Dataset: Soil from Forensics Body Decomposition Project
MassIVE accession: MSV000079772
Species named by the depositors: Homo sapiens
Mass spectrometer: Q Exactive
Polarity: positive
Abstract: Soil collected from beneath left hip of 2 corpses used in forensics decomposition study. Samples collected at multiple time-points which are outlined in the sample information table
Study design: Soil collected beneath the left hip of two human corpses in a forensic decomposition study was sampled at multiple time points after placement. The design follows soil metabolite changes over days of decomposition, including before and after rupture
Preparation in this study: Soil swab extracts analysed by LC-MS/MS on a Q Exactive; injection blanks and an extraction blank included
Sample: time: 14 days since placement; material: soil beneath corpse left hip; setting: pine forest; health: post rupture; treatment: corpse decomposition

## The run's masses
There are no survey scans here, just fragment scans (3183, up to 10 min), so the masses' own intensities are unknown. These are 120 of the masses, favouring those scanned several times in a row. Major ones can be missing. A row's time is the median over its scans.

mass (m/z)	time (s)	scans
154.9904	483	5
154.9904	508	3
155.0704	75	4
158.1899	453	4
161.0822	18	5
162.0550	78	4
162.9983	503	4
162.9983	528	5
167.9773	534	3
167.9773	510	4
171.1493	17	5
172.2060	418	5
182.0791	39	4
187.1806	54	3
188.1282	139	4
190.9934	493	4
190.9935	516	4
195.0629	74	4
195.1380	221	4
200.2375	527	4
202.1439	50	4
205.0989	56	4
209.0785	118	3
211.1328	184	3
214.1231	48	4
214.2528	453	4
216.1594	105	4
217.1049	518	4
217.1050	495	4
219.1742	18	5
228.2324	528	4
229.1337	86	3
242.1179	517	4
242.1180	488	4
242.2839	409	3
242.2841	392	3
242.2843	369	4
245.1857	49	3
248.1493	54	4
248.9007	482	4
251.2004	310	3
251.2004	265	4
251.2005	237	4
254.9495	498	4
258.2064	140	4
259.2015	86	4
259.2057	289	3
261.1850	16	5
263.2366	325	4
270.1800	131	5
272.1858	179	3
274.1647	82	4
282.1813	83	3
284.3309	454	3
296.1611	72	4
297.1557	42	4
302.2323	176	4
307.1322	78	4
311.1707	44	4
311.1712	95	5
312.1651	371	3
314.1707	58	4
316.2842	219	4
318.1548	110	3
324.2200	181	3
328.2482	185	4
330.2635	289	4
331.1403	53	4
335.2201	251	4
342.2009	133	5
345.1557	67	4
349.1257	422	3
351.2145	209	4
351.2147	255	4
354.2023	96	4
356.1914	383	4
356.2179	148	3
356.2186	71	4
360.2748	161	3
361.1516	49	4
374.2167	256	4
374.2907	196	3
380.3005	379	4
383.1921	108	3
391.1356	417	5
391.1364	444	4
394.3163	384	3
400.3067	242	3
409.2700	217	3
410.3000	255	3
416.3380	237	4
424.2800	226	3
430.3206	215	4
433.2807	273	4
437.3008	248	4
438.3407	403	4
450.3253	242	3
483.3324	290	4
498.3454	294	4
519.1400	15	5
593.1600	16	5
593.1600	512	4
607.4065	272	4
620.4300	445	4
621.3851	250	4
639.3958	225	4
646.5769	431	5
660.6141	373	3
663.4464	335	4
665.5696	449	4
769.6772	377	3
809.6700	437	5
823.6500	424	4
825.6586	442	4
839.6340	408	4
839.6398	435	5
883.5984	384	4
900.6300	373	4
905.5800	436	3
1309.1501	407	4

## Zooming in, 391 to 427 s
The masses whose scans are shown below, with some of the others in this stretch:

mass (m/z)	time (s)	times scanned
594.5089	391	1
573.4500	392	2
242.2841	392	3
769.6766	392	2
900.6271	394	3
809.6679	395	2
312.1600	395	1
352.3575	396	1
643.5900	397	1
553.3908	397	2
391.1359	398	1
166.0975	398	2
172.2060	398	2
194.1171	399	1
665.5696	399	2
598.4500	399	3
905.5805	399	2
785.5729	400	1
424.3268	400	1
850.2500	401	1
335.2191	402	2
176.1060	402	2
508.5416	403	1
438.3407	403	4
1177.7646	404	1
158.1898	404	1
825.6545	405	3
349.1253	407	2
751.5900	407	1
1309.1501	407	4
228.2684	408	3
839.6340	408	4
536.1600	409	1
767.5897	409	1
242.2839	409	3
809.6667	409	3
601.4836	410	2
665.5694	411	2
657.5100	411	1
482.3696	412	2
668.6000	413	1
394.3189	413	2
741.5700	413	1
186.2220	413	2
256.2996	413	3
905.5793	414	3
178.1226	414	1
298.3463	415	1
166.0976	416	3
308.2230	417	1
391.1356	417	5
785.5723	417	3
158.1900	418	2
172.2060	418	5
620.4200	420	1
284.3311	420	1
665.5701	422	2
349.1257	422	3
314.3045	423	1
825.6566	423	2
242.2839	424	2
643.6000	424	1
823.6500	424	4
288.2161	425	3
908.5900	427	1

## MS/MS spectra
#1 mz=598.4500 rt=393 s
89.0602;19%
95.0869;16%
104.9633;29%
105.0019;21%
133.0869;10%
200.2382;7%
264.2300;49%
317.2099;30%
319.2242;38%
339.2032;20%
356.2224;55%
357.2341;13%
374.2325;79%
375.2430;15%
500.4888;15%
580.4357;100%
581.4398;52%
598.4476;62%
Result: Best ion formula, uncertain: C32H65NNaO5S+. This ion alone may not settle the call.
Peaks:
  200.2382: C13H30N+
  264.2300: C15H31NNaO+
  356.2224: C17H35NNaO3S+
  580.4357: C32H63NNaO4S+ (loss of H2O)
  598.4476: C32H65NNaO5S+ precursor

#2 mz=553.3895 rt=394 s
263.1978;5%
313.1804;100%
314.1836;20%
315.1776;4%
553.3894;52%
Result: Ion C30H58NaO5S+, likely [M+Na]+ of C30H58O5S; structure open.
Peaks:
  263.1978: C15H28NaO2+
  313.1804: C15H30NaO3S+
  553.3894: C30H58NaO5S+ precursor
Chance of each structure for C30H58O5S [M+Na]+:
  Didodecyl 3,3'-sulphinylbispropionate, CCCCCCCCCCCCOC(=O)CC[S+]([O-])CCC(=O)OCCCCCCCCCCCC, p=37%
  none of these, p=63%

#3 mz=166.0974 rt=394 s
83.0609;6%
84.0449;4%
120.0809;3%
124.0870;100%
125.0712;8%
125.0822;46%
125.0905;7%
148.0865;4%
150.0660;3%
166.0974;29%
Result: Ion C8H12N3O+, likely [M+H]+ of C8H11N3O; structure open.
Peaks:
  83.0609: C4H7N2+ (loss of C4H5NO)
  124.0870: C6H10N3+ (loss of C2H2O)
  125.0712: C6H9N2O+ (loss of C2H3N)
  148.0865: C8H10N3+ (loss of H2O)
  166.0974: C8H12N3O+ precursor
Chance of each structure for C8H11N3O [M+H]+:
  N-(2,5-dimethylpyrimidin-4-yl)acetamide, CC(=O)Nc1nc(C)ncc1C (in silico), p=9%
  CC(=O)Nc1cnc(C)nc1C (in silico), p=4%
  CC(=O)Nc1nc(C)cnc1C (in silico), p=4%
  none of these, p=83%

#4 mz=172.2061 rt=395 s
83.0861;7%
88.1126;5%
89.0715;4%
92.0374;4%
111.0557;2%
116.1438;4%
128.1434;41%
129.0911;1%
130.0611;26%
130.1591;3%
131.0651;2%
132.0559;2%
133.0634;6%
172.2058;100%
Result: Best ion formula, uncertain: C11H26N+. The call may need more than this one scan.
Peaks:
  83.0861: C6H11+
  88.1126: C5H14N+ (loss of C6H12)
  116.1438: C7H18N+ (loss of C4H8)
  128.1434: C8H18N+ (loss of C3H8)
  130.1591: C8H20N+ (loss of C3H6)
  172.2058: C11H26N+ precursor

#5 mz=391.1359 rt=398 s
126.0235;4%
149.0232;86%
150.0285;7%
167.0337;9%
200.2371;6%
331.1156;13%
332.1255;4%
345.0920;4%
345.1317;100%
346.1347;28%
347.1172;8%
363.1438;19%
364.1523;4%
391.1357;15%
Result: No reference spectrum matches. No confident formula. Precursor loses CH2O2 to 345.1317, C2H4O2 to 331.1156.

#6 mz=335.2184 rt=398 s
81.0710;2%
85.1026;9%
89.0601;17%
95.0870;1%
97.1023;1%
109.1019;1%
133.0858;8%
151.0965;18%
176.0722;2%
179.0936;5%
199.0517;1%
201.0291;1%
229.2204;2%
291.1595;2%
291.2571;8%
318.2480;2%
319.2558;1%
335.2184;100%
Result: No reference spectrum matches. No confident formula. By mass alone: 109.1019 C8H13+, 89.0601 C4H9O2+. Often a marker: 89.0601 (polyethylene glycol unit); isomers are possible.

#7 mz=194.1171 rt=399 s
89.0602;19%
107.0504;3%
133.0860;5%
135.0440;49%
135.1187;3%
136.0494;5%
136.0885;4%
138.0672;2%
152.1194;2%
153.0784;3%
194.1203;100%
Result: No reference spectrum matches. No confident formula. Precursor loses C3H9N to 135.0440. By mass alone: 89.0602 C4H9O2+. Often a marker: 89.0602 (polyethylene glycol unit); isomers are possible.

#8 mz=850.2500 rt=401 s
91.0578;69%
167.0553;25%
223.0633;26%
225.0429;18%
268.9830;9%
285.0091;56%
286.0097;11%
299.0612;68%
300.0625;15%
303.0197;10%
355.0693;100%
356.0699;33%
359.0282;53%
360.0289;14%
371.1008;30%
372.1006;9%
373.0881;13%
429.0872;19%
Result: Likely siloxane background ion.

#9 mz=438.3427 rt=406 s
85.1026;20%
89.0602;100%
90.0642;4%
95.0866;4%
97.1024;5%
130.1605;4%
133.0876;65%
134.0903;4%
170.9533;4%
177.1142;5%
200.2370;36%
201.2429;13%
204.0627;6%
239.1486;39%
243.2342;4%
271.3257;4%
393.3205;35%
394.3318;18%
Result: Best ion formula, uncertain: C22H48NO7+. The call may need more than this one scan.
Peaks:
  89.0602: C4H9O2+
  200.2370: C13H30N+
  239.1486: C10H23O6+ (loss of C12H25NO)
  393.3205: C21H45O6+ (loss of CH3NO)

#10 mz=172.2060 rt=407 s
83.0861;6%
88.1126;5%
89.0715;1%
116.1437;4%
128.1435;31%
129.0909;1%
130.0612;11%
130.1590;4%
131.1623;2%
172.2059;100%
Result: Ion C11H26N+, likely [M+H]+ of C11H25N; structure open. Class: Organonitrogen compounds.
Peaks:
  83.0861: C6H11+
  88.1126: C5H14N+ (loss of C6H12)
  116.1437: C7H18N+ (loss of C4H8)
  128.1435: C8H18N+ (loss of C3H8)
  130.1590: C8H20N+ (loss of C3H6)
  172.2059: C11H26N+ precursor

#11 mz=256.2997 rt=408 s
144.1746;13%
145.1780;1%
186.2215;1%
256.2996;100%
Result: Ion formula C17H38N+; adduct and structure open. Class: Organonitrogen compounds.
Peaks:
  144.1746: C9H22N+ (loss of C8H16)
  186.2215: C12H28N+ (loss of C5H10)
  256.2996: C17H38N+ precursor

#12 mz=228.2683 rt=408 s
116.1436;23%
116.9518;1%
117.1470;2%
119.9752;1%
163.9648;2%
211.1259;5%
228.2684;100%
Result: Ion formula C15H34N+; adduct and structure open.
Peaks:
  116.1436: C7H18N+ (loss of C8H16)
  228.2684: C15H34N+ precursor

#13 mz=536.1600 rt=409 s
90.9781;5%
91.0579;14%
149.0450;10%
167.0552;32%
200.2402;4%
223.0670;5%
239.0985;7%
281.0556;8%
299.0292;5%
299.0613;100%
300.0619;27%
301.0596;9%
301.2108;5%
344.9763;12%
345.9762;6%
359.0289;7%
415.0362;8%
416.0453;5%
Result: Likely siloxane background ion.

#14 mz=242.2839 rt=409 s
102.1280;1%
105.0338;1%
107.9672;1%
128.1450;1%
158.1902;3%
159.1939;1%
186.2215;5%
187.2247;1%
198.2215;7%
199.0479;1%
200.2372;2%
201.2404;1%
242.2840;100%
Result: Ion formula C16H36N+; adduct and structure open. Class: Organonitrogen compounds.
Peaks:
  102.1280: C6H16N+ (loss of C10H20)
  158.1902: C10H24N+ (loss of C6H12)
  186.2215: C12H28N+ (loss of C4H8)
  198.2215: C13H28N+ (loss of C3H8)
  200.2372: C13H30N+ (loss of C3H6)
  242.2840: C16H36N+ precursor

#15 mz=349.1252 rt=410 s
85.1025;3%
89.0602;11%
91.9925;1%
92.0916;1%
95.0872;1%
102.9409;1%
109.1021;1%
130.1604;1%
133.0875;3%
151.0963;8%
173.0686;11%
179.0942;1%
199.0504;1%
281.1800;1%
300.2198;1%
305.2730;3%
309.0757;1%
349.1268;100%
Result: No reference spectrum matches. No confident formula. By mass alone: 89.0602 C4H9O2+. Often a marker: 89.0602 (polyethylene glycol unit); isomers are possible.

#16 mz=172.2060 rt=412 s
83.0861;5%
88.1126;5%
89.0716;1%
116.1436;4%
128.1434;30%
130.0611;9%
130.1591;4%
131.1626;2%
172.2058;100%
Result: Ion C11H26N+, likely [M+H]+ of C11H25N; structure open. Class: Organonitrogen compounds.
Peaks:
  83.0861: C6H11+
  88.1126: C5H14N+ (loss of C6H12)
  116.1436: C7H18N+ (loss of C4H8)
  128.1434: C8H18N+ (loss of C3H8)
  130.1591: C8H20N+ (loss of C3H6)
  172.2058: C11H26N+ precursor

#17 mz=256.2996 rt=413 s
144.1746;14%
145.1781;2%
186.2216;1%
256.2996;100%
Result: Ion formula C17H38N+; adduct and structure open.
Peaks:
  144.1746: C9H22N+ (loss of C8H16)
  186.2216: C12H28N+ (loss of C5H10)
  256.2996: C17H38N+ precursor

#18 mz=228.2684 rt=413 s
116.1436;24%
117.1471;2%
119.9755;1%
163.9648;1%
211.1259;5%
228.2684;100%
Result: Ion formula C15H34N+; adduct and structure open.
Peaks:
  116.1436: C7H18N+ (loss of C8H16)
  228.2684: C15H34N+ precursor

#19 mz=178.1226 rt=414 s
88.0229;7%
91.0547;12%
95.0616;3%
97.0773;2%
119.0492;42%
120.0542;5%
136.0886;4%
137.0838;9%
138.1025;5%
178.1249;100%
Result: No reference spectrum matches. Ranked ion formulas (unconfirmed): C11H16NO+, score 0.56. Top candidate: [M+H]+ of C11H15NO. Assuming C11H16NO+: fragment formulas: 119.0492 C8H7O+, 91.0547 C7H7+. Precursor loses C3H9N to 119.0492.

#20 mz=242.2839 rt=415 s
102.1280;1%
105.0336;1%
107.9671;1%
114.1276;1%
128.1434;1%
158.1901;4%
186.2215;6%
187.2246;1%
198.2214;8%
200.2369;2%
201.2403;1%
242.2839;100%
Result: Ion formula C16H36N+; adduct and structure open. Class: Organonitrogen compounds.
Peaks:
  102.1280: C6H16N+ (loss of C10H20)
  114.1276: C7H16N+ (loss of C9H20)
  128.1434: C8H18N+ (loss of C8H18)
  158.1901: C10H24N+ (loss of C6H12)
  186.2215: C12H28N+ (loss of C4H8)
  198.2214: C13H28N+ (loss of C3H8)
  200.2369: C13H30N+ (loss of C3H6)
  242.2839: C16H36N+ precursor

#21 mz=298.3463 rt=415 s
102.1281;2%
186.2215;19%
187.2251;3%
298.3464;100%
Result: Ion formula C20H44N+; adduct and structure open. Class: Organonitrogen compounds.
Peaks:
  102.1281: C6H16N+ (loss of C14H28)
  186.2215: C12H28N+ (loss of C8H16)
  298.3464: C20H44N+ precursor

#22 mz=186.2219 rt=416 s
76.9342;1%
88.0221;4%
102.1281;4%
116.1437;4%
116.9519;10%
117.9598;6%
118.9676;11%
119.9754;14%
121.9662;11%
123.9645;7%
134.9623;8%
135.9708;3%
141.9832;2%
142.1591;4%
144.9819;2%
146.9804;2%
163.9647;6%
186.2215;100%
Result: Best ion formula, uncertain: C12H28N+. Possibly formed in the source.

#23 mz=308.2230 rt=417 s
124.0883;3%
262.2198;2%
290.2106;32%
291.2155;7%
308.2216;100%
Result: Ion formula C18H30NO3+; adduct and structure open.

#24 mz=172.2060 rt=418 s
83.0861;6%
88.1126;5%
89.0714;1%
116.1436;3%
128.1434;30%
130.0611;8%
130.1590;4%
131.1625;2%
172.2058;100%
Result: Ion C11H26N+, likely [M+H]+ of C11H25N; structure open.
Peaks:
  83.0861: C6H11+
  88.1126: C5H14N+ (loss of C6H12)
  116.1436: C7H18N+ (loss of C4H8)
  128.1434: C8H18N+ (loss of C3H8)
  130.1590: C8H20N+ (loss of C3H6)
  172.2058: C11H26N+ precursor

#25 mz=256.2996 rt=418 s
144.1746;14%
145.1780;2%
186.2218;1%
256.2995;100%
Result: Ion formula C17H38N+; adduct and structure open.
Peaks:
  144.1746: C9H22N+ (loss of C8H16)
  186.2218: C12H28N+ (loss of C5H10)
  256.2995: C17H38N+ precursor

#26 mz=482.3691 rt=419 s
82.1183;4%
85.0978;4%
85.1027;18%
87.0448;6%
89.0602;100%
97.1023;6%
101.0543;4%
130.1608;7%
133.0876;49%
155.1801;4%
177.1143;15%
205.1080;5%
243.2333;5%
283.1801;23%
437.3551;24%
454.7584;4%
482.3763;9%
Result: Ion C24H52NO8+, likely [M+NH4]+ of C24H48O8; structure open. A better scan would help confirm this.
Peaks:
  87.0448: C4H7O2+
  89.0602: C4H9O2+
  97.1023: C7H13+
  155.1801: C11H23+
  177.1143: C11H15NO+•
  205.1080: C9H17O5+
  243.2333: C15H31O2+

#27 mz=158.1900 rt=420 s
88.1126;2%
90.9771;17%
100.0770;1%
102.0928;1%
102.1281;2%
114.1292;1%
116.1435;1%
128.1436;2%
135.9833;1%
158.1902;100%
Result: Best ion formula, uncertain: C10H24N+. The call may need more than this one scan.

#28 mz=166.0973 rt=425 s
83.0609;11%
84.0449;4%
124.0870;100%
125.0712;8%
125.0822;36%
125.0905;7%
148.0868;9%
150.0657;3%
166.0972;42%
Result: Ion formula C8H12N3O+; adduct and structure open.
Peaks:
  83.0609: C4H7N2+ (loss of C4H5NO)
  124.0870: C6H10N3+ (loss of C2H2O)
  125.0712: C6H9N2O+ (loss of C2H3N)
  148.0868: C8H10N3+ (loss of H2O)
  166.0972: C8H12N3O+ precursor

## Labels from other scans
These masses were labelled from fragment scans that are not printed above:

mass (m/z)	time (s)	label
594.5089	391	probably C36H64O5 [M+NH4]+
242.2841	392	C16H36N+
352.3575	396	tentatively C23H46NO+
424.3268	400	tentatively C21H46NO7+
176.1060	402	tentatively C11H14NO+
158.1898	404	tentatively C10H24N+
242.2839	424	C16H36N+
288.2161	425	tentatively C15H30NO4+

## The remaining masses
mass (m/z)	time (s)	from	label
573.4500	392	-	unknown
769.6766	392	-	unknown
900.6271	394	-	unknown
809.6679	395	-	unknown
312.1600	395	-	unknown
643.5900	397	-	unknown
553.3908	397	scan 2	probably C30H58O5S [M+Na]+
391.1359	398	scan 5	unknown
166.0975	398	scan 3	probably C8H11N3O [M+H]+
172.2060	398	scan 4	tentatively C11H26N+
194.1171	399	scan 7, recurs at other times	unknown (perhaps background, or a peak's tail)
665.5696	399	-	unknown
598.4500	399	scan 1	tentatively C32H65NNaO5S+
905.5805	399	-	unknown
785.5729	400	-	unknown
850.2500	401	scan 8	probably a siloxane background ion
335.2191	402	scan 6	unknown
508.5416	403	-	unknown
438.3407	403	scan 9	tentatively C22H48NO7+
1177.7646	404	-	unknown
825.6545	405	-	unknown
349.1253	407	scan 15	unknown
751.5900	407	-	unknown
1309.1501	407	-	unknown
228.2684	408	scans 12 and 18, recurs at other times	C15H34N+ (perhaps background, or a peak's tail)
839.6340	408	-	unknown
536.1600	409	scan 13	probably a siloxane background ion
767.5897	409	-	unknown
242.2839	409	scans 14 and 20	C16H36N+
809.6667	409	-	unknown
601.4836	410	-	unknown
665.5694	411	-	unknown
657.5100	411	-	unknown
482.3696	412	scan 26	probably C24H48O8 [M+NH4]+
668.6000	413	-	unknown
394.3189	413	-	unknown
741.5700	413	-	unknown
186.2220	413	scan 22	tentatively C12H28N+
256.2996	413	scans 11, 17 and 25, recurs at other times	C17H38N+ (perhaps background, or a peak's tail)
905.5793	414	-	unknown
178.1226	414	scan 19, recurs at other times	unknown (perhaps background, or a peak's tail)
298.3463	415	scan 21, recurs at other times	C20H44N+ (perhaps background, or a peak's tail)
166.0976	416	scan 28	C8H12N3O+
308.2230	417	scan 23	probably C18H30NO3+
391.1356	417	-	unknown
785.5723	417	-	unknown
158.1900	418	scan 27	tentatively C10H24N+
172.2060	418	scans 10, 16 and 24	probably C11H25N [M+H]+
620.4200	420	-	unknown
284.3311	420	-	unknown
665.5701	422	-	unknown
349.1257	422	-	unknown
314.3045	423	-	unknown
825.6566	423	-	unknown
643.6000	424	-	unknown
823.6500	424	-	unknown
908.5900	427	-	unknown